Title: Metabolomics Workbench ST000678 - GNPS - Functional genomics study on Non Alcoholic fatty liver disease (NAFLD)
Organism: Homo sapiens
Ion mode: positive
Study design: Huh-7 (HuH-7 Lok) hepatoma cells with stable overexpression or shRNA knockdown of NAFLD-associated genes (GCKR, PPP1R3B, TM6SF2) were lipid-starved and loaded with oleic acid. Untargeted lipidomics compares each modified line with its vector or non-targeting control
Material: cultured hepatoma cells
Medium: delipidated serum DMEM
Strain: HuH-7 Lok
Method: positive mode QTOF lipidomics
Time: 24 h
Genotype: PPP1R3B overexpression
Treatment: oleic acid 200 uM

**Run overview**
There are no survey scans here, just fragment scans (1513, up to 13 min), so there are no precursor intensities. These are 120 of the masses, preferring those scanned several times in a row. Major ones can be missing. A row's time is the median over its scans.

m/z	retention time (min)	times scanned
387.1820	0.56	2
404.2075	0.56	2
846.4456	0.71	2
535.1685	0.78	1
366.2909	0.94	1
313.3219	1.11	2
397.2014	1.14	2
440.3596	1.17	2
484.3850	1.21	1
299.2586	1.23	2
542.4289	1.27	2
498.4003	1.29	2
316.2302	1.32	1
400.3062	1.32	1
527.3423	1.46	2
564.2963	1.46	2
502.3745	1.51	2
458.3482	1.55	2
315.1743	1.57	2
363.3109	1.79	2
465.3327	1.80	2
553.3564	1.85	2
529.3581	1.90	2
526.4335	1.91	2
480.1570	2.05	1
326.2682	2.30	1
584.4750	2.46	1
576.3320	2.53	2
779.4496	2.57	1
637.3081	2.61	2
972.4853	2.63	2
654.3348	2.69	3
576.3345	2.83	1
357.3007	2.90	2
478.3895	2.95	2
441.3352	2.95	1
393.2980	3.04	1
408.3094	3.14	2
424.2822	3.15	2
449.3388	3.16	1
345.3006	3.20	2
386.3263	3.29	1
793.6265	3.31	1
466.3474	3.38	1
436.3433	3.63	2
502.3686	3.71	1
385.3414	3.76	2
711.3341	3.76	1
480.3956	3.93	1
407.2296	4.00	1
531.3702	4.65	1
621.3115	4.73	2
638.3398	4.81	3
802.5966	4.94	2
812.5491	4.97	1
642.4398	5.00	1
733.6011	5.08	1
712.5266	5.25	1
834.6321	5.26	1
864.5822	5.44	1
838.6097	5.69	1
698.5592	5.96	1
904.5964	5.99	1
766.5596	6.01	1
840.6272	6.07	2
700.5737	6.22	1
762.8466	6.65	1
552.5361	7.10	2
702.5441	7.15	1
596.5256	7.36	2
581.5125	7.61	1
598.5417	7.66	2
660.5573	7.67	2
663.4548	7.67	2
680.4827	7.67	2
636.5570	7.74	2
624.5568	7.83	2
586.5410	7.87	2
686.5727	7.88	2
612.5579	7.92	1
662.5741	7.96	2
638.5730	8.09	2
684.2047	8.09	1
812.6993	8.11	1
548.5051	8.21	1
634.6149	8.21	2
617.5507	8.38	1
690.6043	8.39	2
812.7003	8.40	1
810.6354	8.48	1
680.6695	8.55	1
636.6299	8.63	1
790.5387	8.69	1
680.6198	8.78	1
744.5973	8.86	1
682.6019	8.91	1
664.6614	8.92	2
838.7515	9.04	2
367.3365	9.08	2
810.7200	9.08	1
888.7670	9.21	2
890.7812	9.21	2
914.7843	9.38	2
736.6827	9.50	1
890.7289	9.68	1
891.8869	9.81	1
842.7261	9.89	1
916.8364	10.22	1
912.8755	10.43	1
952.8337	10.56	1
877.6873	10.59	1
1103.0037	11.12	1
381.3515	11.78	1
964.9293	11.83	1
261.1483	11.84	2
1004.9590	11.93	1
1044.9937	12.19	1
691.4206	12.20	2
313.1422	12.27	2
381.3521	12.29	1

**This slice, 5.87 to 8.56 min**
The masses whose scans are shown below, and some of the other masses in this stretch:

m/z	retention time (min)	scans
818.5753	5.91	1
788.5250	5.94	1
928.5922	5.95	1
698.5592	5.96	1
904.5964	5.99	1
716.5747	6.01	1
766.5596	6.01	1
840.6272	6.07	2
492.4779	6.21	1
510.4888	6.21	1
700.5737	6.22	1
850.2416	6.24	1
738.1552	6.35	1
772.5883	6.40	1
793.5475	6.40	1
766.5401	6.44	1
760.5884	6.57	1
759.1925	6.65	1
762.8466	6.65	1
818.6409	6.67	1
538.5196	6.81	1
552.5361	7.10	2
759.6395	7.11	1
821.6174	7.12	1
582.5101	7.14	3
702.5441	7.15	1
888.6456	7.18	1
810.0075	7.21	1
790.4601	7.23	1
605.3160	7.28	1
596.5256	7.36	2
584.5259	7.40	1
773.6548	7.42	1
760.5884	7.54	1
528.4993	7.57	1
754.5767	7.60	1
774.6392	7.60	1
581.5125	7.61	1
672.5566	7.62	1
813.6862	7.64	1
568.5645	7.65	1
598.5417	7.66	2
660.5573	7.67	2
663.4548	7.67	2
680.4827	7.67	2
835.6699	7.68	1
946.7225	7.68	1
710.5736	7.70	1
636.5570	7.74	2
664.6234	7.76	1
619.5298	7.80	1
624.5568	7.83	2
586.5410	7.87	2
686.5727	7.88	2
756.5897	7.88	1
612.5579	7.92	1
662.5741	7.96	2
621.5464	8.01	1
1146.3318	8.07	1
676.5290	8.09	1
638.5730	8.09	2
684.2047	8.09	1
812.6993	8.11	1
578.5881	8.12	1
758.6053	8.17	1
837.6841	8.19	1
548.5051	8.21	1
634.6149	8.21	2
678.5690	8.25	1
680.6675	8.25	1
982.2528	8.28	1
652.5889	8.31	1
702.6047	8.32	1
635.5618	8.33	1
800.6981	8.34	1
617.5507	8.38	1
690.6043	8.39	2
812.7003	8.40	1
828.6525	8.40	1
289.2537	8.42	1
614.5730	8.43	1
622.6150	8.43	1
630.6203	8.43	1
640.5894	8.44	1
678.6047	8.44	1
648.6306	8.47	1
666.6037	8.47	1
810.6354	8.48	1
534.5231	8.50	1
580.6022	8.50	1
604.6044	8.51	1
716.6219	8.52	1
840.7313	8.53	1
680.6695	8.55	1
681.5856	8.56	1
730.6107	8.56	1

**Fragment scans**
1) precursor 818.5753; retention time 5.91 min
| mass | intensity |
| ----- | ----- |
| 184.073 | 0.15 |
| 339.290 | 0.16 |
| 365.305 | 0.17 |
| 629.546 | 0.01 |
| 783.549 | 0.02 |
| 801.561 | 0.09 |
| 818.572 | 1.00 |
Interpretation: The ion is best explained as C47H81NO8P+.
Fragment ions: 818.572 = C47H81NO8P+ (precursor); 365.305 = C23H41O3+; 339.290 = C21H39O3+; 184.073 = C5H15NO4P+

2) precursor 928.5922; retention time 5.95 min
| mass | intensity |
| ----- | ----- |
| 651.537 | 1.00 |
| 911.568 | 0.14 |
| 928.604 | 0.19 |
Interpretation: A weak lead: PI 40:6, C49H83O13P, [M+NH4]+. Estimated probability 0.58.
Fragment ions: 911.568 = C49H84O13P+ loss of NH3; 651.537 = C43H71O4+

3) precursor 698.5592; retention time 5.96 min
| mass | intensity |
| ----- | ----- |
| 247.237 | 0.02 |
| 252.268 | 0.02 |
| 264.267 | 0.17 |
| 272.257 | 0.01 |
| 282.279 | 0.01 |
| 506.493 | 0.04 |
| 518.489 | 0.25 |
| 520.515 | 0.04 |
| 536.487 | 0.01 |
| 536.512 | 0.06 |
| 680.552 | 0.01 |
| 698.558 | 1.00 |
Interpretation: The fragments point to hexosylceramide: HexCer 18:1;O2/16:1, C40H75NO8, [M+H]+. Double-bond positions are not determined.
Fragment ions: 698.558 = C40H76NO8+ (precursor); 506.493 = C33H64NO2+; 282.279 = C18H36NO+; 252.268 = C17H34N+

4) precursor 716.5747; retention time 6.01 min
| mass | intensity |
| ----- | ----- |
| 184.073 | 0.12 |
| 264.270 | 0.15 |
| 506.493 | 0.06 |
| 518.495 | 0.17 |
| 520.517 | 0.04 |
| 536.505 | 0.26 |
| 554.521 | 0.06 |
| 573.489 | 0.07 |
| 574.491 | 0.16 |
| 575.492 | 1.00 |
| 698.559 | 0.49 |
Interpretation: Ion formula C40H78NO9+; adduct and structure open. Estimated probability 0.91. Class: Sphingolipids.
Fragment ions: 698.559 = C40H76NO8+ loss of H2O; 573.489 = C37H65O4+; 536.505 = C34H66NO3+; 518.495 = C34H64NO2+; 506.493 = C33H64NO2+; 264.270 = C18H34N+

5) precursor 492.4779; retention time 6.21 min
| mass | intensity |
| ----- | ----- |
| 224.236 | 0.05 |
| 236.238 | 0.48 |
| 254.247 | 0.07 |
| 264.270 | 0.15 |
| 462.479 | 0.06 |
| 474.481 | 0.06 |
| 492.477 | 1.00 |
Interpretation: Ion formula C32H62NO2+; adduct and structure open. Estimated probability 1.00.
Fragment ions: 492.477 = C32H62NO2+ (precursor); 254.247 = C16H32NO+; 236.238 = C16H30N+; 224.236 = C15H30N+

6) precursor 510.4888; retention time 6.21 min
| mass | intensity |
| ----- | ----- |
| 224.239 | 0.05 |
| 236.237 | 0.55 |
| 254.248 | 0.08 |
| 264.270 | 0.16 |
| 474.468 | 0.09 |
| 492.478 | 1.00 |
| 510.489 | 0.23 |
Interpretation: A weak lead: Cer 32:1;O2, C32H63NO3, [M+H]+. Estimated probability 0.65.
Fragment ions: 510.489 = C32H64NO3+ (precursor); 492.478 = C32H62NO2+ loss of H2O; 474.468 = C32H60NO+ loss of 2 H2O; 254.248 = C16H32NO+; 236.237 = C16H30N+

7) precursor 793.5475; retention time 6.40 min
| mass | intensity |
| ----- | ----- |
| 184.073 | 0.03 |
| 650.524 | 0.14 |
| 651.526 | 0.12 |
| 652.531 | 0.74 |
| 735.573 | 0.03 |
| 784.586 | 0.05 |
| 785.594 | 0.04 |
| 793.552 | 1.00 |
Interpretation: Best ion formula, uncertain: C44H78N2O8P+. Estimated probability 0.70.
Fragment ions: 793.552 = C44H78N2O8P+ (precursor); 652.531 = C42H70NO4+; 184.073 = C5H15NO4P+

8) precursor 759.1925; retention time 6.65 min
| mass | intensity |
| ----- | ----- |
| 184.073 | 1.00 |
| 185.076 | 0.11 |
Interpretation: Candidate ion formulas, none certain: C31H39N2O18S+, score 0.12. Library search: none.

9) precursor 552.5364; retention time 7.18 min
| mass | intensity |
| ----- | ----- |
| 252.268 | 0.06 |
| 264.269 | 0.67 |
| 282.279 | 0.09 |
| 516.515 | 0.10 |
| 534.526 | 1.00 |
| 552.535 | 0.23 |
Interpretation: The fragments point to ceramide: Cer 18:1;O2/17:0, C35H69NO3, [M+H]+.
Fragment ions: 552.535 = C35H70NO3+ (precursor); 534.526 = C35H68NO2+ loss of H2O; 516.515 = C35H66NO+ loss of 2 H2O; 282.279 = C18H36NO+; 264.269 = C18H34N+; 252.268 = C17H34N+

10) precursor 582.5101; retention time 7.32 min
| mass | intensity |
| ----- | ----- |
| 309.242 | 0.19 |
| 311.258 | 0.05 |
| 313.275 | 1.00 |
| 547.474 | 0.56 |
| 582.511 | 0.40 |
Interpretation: Level 3: DG 16:0_16:2 | C35H64O5 | [M+NH4]+. Chain lengths come from the fragments; sn-positions and double-bond positions are open.
Fragment ions: 582.511 = C35H68NO5+ (precursor); 547.474 = C35H63O4+ loss of H2O + NH3; 313.275 = C19H37O3+; 311.258 = C19H35O3+; 309.242 = C19H33O3+

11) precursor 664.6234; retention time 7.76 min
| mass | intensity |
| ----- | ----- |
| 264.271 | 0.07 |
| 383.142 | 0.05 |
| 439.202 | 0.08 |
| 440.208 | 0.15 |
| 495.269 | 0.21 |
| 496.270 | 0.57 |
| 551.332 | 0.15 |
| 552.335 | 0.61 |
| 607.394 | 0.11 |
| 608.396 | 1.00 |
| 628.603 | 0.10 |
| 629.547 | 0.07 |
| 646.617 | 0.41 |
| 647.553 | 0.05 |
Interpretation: Best ion formula, uncertain: C42H82NO4+.

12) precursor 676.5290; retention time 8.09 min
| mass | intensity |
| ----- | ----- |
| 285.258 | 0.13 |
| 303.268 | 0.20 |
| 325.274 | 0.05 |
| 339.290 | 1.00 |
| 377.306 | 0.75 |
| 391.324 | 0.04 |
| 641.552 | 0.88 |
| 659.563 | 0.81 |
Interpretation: Ion formula C39H75KNO5+; adduct and structure open. This ion alone may not settle the call. Estimated probability 0.95.
Fragment ions: 377.306 = C24H41O3+; 339.290 = C21H39O3+; 325.274 = C20H37O3+; 303.268 = C21H35O+; 285.258 = C21H33+

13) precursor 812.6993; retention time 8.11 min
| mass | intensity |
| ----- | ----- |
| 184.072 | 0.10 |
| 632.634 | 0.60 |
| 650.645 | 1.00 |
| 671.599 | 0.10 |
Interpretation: Ion C48H94NO8+, likely [M+H]+ of C48H93NO8; structure open. Estimated probability 0.98. Class: Sphingolipids.
Fragment ions: 650.645 = C42H84NO3+; 632.634 = C42H82NO2+

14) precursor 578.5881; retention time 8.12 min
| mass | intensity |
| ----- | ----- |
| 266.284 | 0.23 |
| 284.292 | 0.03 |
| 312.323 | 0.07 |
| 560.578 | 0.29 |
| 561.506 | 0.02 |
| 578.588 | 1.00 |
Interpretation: Mass differences fit H2O to 560.578. Candidate ion formulas, none certain: C38H76NO2+, score 0.96. Assuming C38H76NO2+: fragment formulas: 560.578 C38H74NO+, 266.284 C18H36N+. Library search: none.

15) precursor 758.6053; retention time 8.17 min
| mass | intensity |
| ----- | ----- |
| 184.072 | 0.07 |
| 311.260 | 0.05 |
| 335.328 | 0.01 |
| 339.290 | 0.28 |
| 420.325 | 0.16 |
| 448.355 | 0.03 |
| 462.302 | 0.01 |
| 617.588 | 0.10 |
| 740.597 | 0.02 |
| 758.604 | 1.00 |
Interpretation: Ion formula C43H85NO7P+; adduct and structure open. Estimated probability 0.99. Class: Glycerophospholipids.
Fragment ions: 758.604 = C43H85NO7P+ (precursor); 740.597 = C43H83NO6P+ loss of H2O; 617.588 = C41H77O3+; 448.355 = C24H51NO4P+; 420.325 = C22H47NO4P+; 339.290 = C21H39O3+; 311.260 = C22H33N+•

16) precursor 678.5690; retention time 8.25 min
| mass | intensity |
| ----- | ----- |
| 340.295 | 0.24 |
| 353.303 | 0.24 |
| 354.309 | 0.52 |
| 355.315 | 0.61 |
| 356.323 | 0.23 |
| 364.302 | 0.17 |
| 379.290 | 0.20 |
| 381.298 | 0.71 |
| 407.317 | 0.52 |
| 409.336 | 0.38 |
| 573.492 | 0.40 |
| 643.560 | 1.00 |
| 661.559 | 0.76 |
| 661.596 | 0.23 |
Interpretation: Ion formula C41H76NO6+; adduct and structure open. This scan alone may not settle the call.

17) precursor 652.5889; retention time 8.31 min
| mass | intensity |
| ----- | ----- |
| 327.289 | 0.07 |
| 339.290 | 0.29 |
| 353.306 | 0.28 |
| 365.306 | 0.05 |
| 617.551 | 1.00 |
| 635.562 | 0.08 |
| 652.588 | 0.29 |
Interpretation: Level 3: DG 18:1_19:1 | C40H74O5 | [M+NH4]+. Double-bond positions are not determined.
Fragment ions: 652.588 = C40H78NO5+ (precursor); 635.562 = C40H75O5+ loss of NH3; 617.551 = C40H73O4+ loss of H2O + NH3; 365.306 = C23H41O3+; 353.306 = C22H41O3+; 339.290 = C21H39O3+; 327.289 = C20H39O3+

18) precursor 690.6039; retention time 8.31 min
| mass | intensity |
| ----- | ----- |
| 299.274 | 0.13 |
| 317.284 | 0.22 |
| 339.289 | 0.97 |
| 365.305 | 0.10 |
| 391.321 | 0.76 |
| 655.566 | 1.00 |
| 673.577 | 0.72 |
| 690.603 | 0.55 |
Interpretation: Level 3: DG 18:1_22:3 | C43H76O5 | [M+NH4]+.
Fragment ions: 690.603 = C43H80NO5+ (precursor); 673.577 = C43H77O5+ loss of NH3; 655.566 = C43H75O4+ loss of H2O + NH3; 391.321 = C25H43O3+; 365.305 = C23H41O3+; 339.289 = C21H39O3+; 317.284 = C22H37O+; 299.274 = C22H35+

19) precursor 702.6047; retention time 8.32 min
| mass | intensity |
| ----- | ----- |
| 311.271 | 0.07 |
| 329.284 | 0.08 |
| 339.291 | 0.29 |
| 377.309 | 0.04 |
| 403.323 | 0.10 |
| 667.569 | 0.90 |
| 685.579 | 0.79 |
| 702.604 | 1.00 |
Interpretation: DG 18:1_23:4, C44H76O5, [M+NH4]+; diacylglycerol by its class-specific fragments. Chain lengths come from the fragments; sn-positions and double-bond positions are open.
Fragment ions: 702.604 = C44H80NO5+ (precursor); 685.579 = C44H77O5+ loss of NH3; 667.569 = C44H75O4+ loss of H2O + NH3; 403.323 = C26H43O3+; 339.291 = C21H39O3+; 329.284 = C23H37O+

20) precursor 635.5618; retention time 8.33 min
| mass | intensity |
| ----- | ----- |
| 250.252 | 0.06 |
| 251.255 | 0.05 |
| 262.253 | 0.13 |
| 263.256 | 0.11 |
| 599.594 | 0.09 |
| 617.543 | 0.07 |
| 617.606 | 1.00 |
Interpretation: Elutes with scan 17, and the two masses fit one molecule, C40H74O5, as [M+NH4]+ there and [M+H]+ here. The ion is then C40H75O5+.

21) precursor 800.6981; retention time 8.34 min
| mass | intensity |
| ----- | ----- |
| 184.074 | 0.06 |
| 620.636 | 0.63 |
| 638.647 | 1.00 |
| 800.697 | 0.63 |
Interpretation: A weak lead: HexCer 41:0;O2, C47H93NO8, [M+H]+. Estimated probability 0.67.
Fragment ions: 800.697 = C47H94NO8+ (precursor); 638.647 = C41H84NO3+; 620.636 = C41H82NO2+

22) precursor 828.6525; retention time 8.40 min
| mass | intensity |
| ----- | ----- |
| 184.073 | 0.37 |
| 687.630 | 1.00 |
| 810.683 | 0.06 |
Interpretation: Ion formula C47H91NO8P+; adduct and structure open. Estimated probability 0.99. Class: Glycerophospholipids.
Fragment ions: 687.630 = C45H83O4+; 184.073 = C5H15NO4P+

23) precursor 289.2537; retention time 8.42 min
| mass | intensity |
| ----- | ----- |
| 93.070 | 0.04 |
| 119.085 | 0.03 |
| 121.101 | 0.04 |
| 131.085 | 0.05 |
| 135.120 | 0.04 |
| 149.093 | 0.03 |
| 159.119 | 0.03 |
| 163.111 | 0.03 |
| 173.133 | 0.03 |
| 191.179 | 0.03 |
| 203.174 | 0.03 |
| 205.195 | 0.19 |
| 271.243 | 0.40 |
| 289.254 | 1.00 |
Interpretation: Ion formula C20H33O+; adduct and structure open. Estimated probability 1.00. Class: Fatty Acyls.
Fragment ions: 289.254 = C20H33O+ (precursor); 271.243 = C20H31+ loss of H2O; 205.195 = C15H25+ loss of C5H8O; 191.179 = C14H23+ loss of C6H10O; 173.133 = C13H17+; 163.111 = C11H15O+; 131.085 = C10H11+; 121.101 = C9H13+; 119.085 = C9H11+; 93.070 = C7H9+

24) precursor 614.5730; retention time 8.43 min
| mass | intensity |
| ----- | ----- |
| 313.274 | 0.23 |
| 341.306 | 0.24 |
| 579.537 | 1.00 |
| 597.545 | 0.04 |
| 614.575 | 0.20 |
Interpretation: Best ion formula, uncertain: C37H76NO5+.
Fragment ions: 614.575 = C37H76NO5+ (precursor); 597.545 = C37H73O5+ loss of NH3; 579.537 = C37H71O4+ loss of H2O + NH3; 341.306 = C21H41O3+; 313.274 = C19H37O3+

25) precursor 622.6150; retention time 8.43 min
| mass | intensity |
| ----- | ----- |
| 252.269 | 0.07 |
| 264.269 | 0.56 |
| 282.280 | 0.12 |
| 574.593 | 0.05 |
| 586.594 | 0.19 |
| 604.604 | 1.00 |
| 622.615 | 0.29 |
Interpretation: The fragments point to ceramide: Cer 18:1;O2/22:0, C40H79NO3, [M+H]+. Double-bond positions are not determined.
Fragment ions: 622.615 = C40H80NO3+ (precursor); 604.604 = C40H78NO2+ loss of H2O; 586.594 = C40H76NO+ loss of 2 H2O; 574.593 = C39H76NO+ loss of CH4O2; 282.280 = C18H36NO+; 264.269 = C18H34N+; 252.269 = C17H34N+

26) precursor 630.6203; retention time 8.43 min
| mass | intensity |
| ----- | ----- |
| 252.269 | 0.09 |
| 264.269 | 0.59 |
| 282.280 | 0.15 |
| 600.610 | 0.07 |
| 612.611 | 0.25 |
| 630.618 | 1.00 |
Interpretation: Ion formula C42H80NO2+; adduct and structure open. Estimated probability 1.00. Class: Sphingolipids.
Fragment ions: 612.611 = C42H78NO+ loss of H2O; 600.610 = C41H78NO+ loss of CH2O; 282.280 = C18H36NO+; 264.269 = C18H34N+; 252.269 = C17H34N+

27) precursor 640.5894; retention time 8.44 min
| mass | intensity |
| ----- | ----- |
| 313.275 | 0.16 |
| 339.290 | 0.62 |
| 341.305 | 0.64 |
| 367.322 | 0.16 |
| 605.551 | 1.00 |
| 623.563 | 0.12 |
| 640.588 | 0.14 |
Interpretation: The fragments point to diacylglycerol: DG 18:0_18:1, C39H74O5, [M+NH4]+.
Fragment ions: 640.588 = C39H78NO5+ (precursor); 623.563 = C39H75O5+ loss of NH3; 605.551 = C39H73O4+ loss of H2O + NH3; 367.322 = C23H43O3+; 341.305 = C21H41O3+; 339.290 = C21H39O3+; 313.275 = C19H37O3+

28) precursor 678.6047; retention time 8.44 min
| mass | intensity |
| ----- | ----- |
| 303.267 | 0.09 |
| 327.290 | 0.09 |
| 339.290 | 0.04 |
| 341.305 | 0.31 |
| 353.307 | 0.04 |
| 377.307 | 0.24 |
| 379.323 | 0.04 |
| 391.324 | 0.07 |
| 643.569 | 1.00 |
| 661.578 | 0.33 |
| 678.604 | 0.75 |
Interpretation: diacylglycerol; DG 18:0_21:3; C42H76O5; [M+NH4]+. Chain lengths come from the fragments; sn-positions and double-bond positions are open.
Fragment ions: 678.604 = C42H80NO5+ (precursor); 661.578 = C42H77O5+ loss of NH3; 643.569 = C42H75O4+ loss of H2O + NH3; 379.323 = C24H43O3+; 377.307 = C24H41O3+; 341.305 = C21H41O3+; 339.290 = C21H39O3+; 327.290 = C20H39O3+; 303.267 = C21H35O+

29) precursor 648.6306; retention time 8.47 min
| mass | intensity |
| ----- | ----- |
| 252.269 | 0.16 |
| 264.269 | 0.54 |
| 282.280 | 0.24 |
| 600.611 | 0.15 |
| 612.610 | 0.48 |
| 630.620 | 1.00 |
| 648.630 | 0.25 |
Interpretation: Level 3: Cer 18:1;O2/24:1 | C42H81NO3 | [M+H]+.
Fragment ions: 648.630 = C42H82NO3+ (precursor); 630.620 = C42H80NO2+ loss of H2O; 612.610 = C42H78NO+ loss of 2 H2O; 600.611 = C41H78NO+ loss of CH4O2; 282.280 = C18H36NO+; 264.269 = C18H34N+; 252.269 = C17H34N+

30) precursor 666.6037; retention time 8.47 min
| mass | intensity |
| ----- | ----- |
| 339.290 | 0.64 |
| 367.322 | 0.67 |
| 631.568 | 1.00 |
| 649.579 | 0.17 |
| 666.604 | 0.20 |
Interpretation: [M+NH4]+ of DG 18:1_20:1, C41H76O5 (rule-based lipid annotation).
Fragment ions: 666.604 = C41H80NO5+ (precursor); 649.579 = C41H77O5+ loss of NH3; 631.568 = C41H75O4+ loss of H2O + NH3; 367.322 = C23H43O3+; 339.290 = C21H39O3+

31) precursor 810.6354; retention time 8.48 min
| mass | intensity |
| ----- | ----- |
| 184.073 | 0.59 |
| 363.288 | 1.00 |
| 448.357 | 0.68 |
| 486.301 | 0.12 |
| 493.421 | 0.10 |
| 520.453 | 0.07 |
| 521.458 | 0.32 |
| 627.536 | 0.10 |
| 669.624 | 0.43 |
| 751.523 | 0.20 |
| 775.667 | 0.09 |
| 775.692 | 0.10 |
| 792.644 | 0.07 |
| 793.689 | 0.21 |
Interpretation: Formula only (level 4): ion C47H89NO7P+; adduct uncertain.
Fragment ions: 627.536 = C41H71O4+; 521.458 = C33H61O4+; 448.357 = C24H51NO4P+; 363.288 = C23H39O3+; 184.073 = C5H15NO4P+

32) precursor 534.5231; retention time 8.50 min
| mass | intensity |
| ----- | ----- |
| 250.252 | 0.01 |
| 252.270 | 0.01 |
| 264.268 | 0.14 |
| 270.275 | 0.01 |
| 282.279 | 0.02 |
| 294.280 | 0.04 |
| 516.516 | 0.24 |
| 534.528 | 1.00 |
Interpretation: Lipid: Cer 18:1;O2/17:0 (C35H69NO3, [M+H-H2O]+).
Fragment ions: 534.528 = C35H68NO2+ (precursor); 516.516 = C35H66NO+ loss of H2O; 294.280 = C19H36NO+; 282.279 = C18H36NO+; 264.268 = C18H34N+; 252.270 = C17H34N+; 250.252 = C17H32N+

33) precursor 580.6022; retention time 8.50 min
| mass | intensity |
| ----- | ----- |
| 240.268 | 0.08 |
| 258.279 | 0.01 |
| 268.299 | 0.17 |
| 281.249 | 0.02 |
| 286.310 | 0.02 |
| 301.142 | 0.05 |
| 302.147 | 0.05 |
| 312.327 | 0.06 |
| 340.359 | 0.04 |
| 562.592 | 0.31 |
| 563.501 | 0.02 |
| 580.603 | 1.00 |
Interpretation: Ion C38H78NO2+, likely [M+H]+ of C38H77NO2; structure open. Estimated probability 0.96.
Fragment ions: 580.603 = C38H78NO2+ (precursor); 562.592 = C38H76NO+ loss of H2O; 340.359 = C22H46NO+; 312.327 = C20H42NO+; 286.310 = C18H40NO+; 268.299 = C18H38N+; 258.279 = C16H36NO+; 240.268 = C16H34N+
Structure candidates for C38H77NO2 [M+H]+, most likely first: 29% N-[(2S,3R)-3-hydroxyoctadecan-2-yl]icosanamide, CCCCCCCCCCCCCCCCCCCC(=O)NC(C)C(O)CCCCCCCCCCCCCCC; 10% N-(1-hydroxyoctadecan-2-yl)icosanamide, CCCCCCCCCCCCCCCCCCCC(=O)NC(CO)CCCCCCCCCCCCCCCC; 61% something else

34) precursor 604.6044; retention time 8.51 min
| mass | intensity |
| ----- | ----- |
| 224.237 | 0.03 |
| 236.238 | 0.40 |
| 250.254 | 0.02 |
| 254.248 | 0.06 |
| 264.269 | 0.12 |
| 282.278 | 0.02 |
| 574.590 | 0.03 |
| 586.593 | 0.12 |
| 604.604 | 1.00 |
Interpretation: Comes out with scan 25, and the two masses fit one molecule, C40H79NO3, as [M+H]+ there and [M+H-H2O]+ here. The ion is then C40H78NO2+.
Fragment ions: 604.604 = C40H78NO2+ (precursor); 586.593 = C40H76NO+ loss of H2O; 574.590 = C39H76NO+ loss of CH2O; 282.278 = C18H36NO+; 264.269 = C18H34N+; 254.248 = C16H32NO+; 250.254 = C17H32N+; 236.238 = C16H30N+; 224.237 = C15H30N+

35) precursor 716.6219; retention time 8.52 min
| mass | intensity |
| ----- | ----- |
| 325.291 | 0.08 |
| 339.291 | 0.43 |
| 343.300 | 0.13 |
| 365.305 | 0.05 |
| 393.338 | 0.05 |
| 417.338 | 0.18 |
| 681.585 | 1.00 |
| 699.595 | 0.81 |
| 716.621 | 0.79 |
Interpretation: Lipid: DG 18:1_24:4 (C45H78O5, [M+NH4]+). Chain lengths come from the fragments; sn-positions and double-bond positions are open.
Fragment ions: 716.621 = C45H82NO5+ (precursor); 699.595 = C45H79O5+ loss of NH3; 681.585 = C45H77O4+ loss of H2O + NH3; 417.338 = C27H45O3+; 393.338 = C25H45O3+; 365.305 = C23H41O3+; 343.300 = C24H39O+; 339.291 = C21H39O3+; 325.291 = C24H37+

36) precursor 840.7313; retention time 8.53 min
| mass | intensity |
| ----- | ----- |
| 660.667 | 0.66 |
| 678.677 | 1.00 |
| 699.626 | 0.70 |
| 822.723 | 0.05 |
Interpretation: Best ion formula, uncertain: C50H98NO8+. This scan alone may not settle the call. Estimated probability 0.73.
Fragment ions: 822.723 = C50H96NO7+ loss of H2O; 678.677 = C44H88NO3+; 660.667 = C44H86NO2+

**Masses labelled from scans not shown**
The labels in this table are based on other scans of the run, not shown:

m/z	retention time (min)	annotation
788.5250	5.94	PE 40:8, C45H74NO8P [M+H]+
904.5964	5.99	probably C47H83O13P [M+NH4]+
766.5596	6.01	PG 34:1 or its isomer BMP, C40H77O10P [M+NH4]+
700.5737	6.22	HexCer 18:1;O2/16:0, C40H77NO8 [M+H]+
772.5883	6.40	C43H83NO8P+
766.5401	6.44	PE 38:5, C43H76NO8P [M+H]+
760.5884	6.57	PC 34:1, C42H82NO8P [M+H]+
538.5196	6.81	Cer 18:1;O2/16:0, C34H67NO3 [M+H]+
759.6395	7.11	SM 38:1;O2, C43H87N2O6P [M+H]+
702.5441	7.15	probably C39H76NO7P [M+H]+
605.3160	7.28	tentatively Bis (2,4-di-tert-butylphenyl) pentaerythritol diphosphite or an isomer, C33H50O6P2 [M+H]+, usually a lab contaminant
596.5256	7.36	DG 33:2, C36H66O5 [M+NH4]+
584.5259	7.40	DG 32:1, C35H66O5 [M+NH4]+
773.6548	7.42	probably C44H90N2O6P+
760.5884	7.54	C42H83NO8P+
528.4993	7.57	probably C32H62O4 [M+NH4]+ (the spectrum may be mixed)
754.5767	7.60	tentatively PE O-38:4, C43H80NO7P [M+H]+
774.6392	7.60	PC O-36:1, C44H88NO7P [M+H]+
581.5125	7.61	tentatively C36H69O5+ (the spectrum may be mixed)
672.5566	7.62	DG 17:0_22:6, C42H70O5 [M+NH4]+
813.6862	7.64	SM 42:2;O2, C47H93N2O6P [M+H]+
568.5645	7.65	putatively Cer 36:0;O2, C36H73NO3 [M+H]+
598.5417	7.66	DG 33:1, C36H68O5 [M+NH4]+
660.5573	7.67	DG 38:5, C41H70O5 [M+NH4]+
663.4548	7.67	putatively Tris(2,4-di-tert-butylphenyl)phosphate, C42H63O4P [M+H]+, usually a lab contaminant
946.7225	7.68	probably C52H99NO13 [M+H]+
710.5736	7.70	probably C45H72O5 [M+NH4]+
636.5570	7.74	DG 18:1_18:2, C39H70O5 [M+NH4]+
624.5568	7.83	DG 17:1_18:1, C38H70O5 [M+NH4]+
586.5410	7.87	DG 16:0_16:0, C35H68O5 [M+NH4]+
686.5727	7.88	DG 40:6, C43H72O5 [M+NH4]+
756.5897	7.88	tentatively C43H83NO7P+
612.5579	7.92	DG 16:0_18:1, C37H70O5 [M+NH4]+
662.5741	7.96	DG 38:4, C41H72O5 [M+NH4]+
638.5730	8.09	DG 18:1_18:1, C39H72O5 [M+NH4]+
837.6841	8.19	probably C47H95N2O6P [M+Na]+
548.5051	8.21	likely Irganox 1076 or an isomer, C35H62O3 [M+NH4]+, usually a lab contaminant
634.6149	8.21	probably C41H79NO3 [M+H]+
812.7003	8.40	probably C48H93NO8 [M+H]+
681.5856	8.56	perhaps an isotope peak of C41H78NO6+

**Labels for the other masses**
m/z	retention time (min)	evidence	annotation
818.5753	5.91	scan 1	C47H81NO8P+
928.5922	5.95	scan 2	tentatively PI 40:6, C49H83O13P [M+NH4]+
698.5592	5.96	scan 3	HexCer 18:1;O2/16:1, C40H75NO8 [M+H]+
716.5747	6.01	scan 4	C40H78NO9+
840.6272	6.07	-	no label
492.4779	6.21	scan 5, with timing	probably [M+H-H2O]+ of the molecule that gives 510.4888 (tentatively Cer 32:1;O2)
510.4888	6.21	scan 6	tentatively Cer 32:1;O2, C32H63NO3 [M+H]+
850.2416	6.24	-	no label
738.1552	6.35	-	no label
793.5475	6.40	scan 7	tentatively C44H78N2O8P+
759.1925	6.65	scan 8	no label
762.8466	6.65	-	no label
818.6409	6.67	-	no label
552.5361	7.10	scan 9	Cer 18:1;O2/17:0, C35H69NO3 [M+H]+
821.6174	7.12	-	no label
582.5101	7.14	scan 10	DG 16:0_16:2, C35H64O5 [M+NH4]+
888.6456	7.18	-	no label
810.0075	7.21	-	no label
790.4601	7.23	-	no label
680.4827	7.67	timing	probably [M+NH4]+ of the molecule that gives 663.4548 (putatively Tris(2,4-di-tert-butylphenyl)phosphate), usually a lab contaminant
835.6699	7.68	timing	probably [M+Na]+ of the molecule that gives 813.6862 (SM 42:2;O2)
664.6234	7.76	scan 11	tentatively C42H82NO4+
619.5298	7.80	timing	probably [M+H]+ of the molecule that gives 636.5570 (DG 18:1_18:2)
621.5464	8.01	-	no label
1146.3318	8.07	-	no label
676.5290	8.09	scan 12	probably C39H75KNO5+
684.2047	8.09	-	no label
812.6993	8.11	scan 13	probably C48H93NO8 [M+H]+
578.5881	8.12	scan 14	no label
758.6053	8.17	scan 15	C43H85NO7P+
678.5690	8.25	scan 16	probably C41H76NO6+
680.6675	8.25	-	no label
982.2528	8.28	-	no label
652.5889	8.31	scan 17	DG 18:1_19:1, C40H74O5 [M+NH4]+
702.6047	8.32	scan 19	DG 18:1_23:4, C44H76O5 [M+NH4]+
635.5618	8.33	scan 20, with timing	probably [M+H]+ of the molecule that gives 652.5889 (DG 18:1_19:1)
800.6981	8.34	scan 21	tentatively HexCer 41:0;O2, C47H93NO8 [M+H]+
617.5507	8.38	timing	probably [M+H-H2O]+ of the molecule that gives 652.5889 (DG 18:1_19:1)
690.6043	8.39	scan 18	DG 18:1_22:3, C43H76O5 [M+NH4]+
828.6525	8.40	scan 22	C47H91NO8P+
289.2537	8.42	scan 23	C20H33O+
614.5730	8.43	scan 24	tentatively C37H76NO5+
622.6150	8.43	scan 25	Cer 18:1;O2/22:0, C40H79NO3 [M+H]+
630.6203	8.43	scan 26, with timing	probably [M+H-H2O]+ of the molecule that gives 648.6306 (Cer 18:1;O2/24:1)
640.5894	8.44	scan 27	DG 18:0_18:1, C39H74O5 [M+NH4]+
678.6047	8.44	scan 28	DG 18:0_21:3, C42H76O5 [M+NH4]+
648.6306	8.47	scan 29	Cer 18:1;O2/24:1, C42H81NO3 [M+H]+
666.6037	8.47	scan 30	DG 18:1_20:1, C41H76O5 [M+NH4]+
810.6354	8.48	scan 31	C47H89NO7P+
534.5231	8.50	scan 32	Cer 18:1;O2/17:0, C35H69NO3 [M+H-H2O]+
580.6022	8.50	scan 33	probably C38H77NO2 [M+H]+
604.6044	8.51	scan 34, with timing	probably [M+H-H2O]+ of the molecule that gives 622.6150 (Cer 18:1;O2/22:0)
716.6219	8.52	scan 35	DG 18:1_24:4, C45H78O5 [M+NH4]+
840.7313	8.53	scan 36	tentatively C50H98NO8+
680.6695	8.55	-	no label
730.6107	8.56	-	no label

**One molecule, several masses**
- At 6.21 min, 2 masses probably come from one molecule, tentatively Cer 32:1;O2 (C32H63NO3): 510.4888 [M+H]+ and 492.4779 [M+H-H2O]+.
- At 7.64 min, 2 masses probably come from one molecule, SM 42:2;O2 (C47H93N2O6P): 813.6862 [M+H]+ and 835.6699 [M+Na]+.
- At 7.67 min, 2 masses probably come from one molecule, putatively Tris(2,4-di-tert-butylphenyl)phosphate (C42H63O4P), usually a lab contaminant: 663.4548 [M+H]+ and 680.4827 [M+NH4]+.
- At 7.74 min, 2 masses probably come from one molecule, DG 18:1_18:2 (C39H70O5): 636.5570 [M+NH4]+ and 619.5298 [M+H]+.
- At 8.31 min, 3 masses probably come from one molecule, DG 18:1_19:1 (C40H74O5): 652.5889 [M+NH4]+, 635.5618 [M+H]+ and 617.5507 [M+H-H2O]+.
- At 8.43 min, 2 masses probably come from one molecule, Cer 18:1;O2/22:0 (C40H79NO3): 622.6150 [M+H]+ and 604.6044 [M+H-H2O]+.
- At 8.47 min, 2 masses probably come from one molecule, Cer 18:1;O2/24:1 (C42H81NO3): 648.6306 [M+H]+ and 630.6203 [M+H-H2O]+.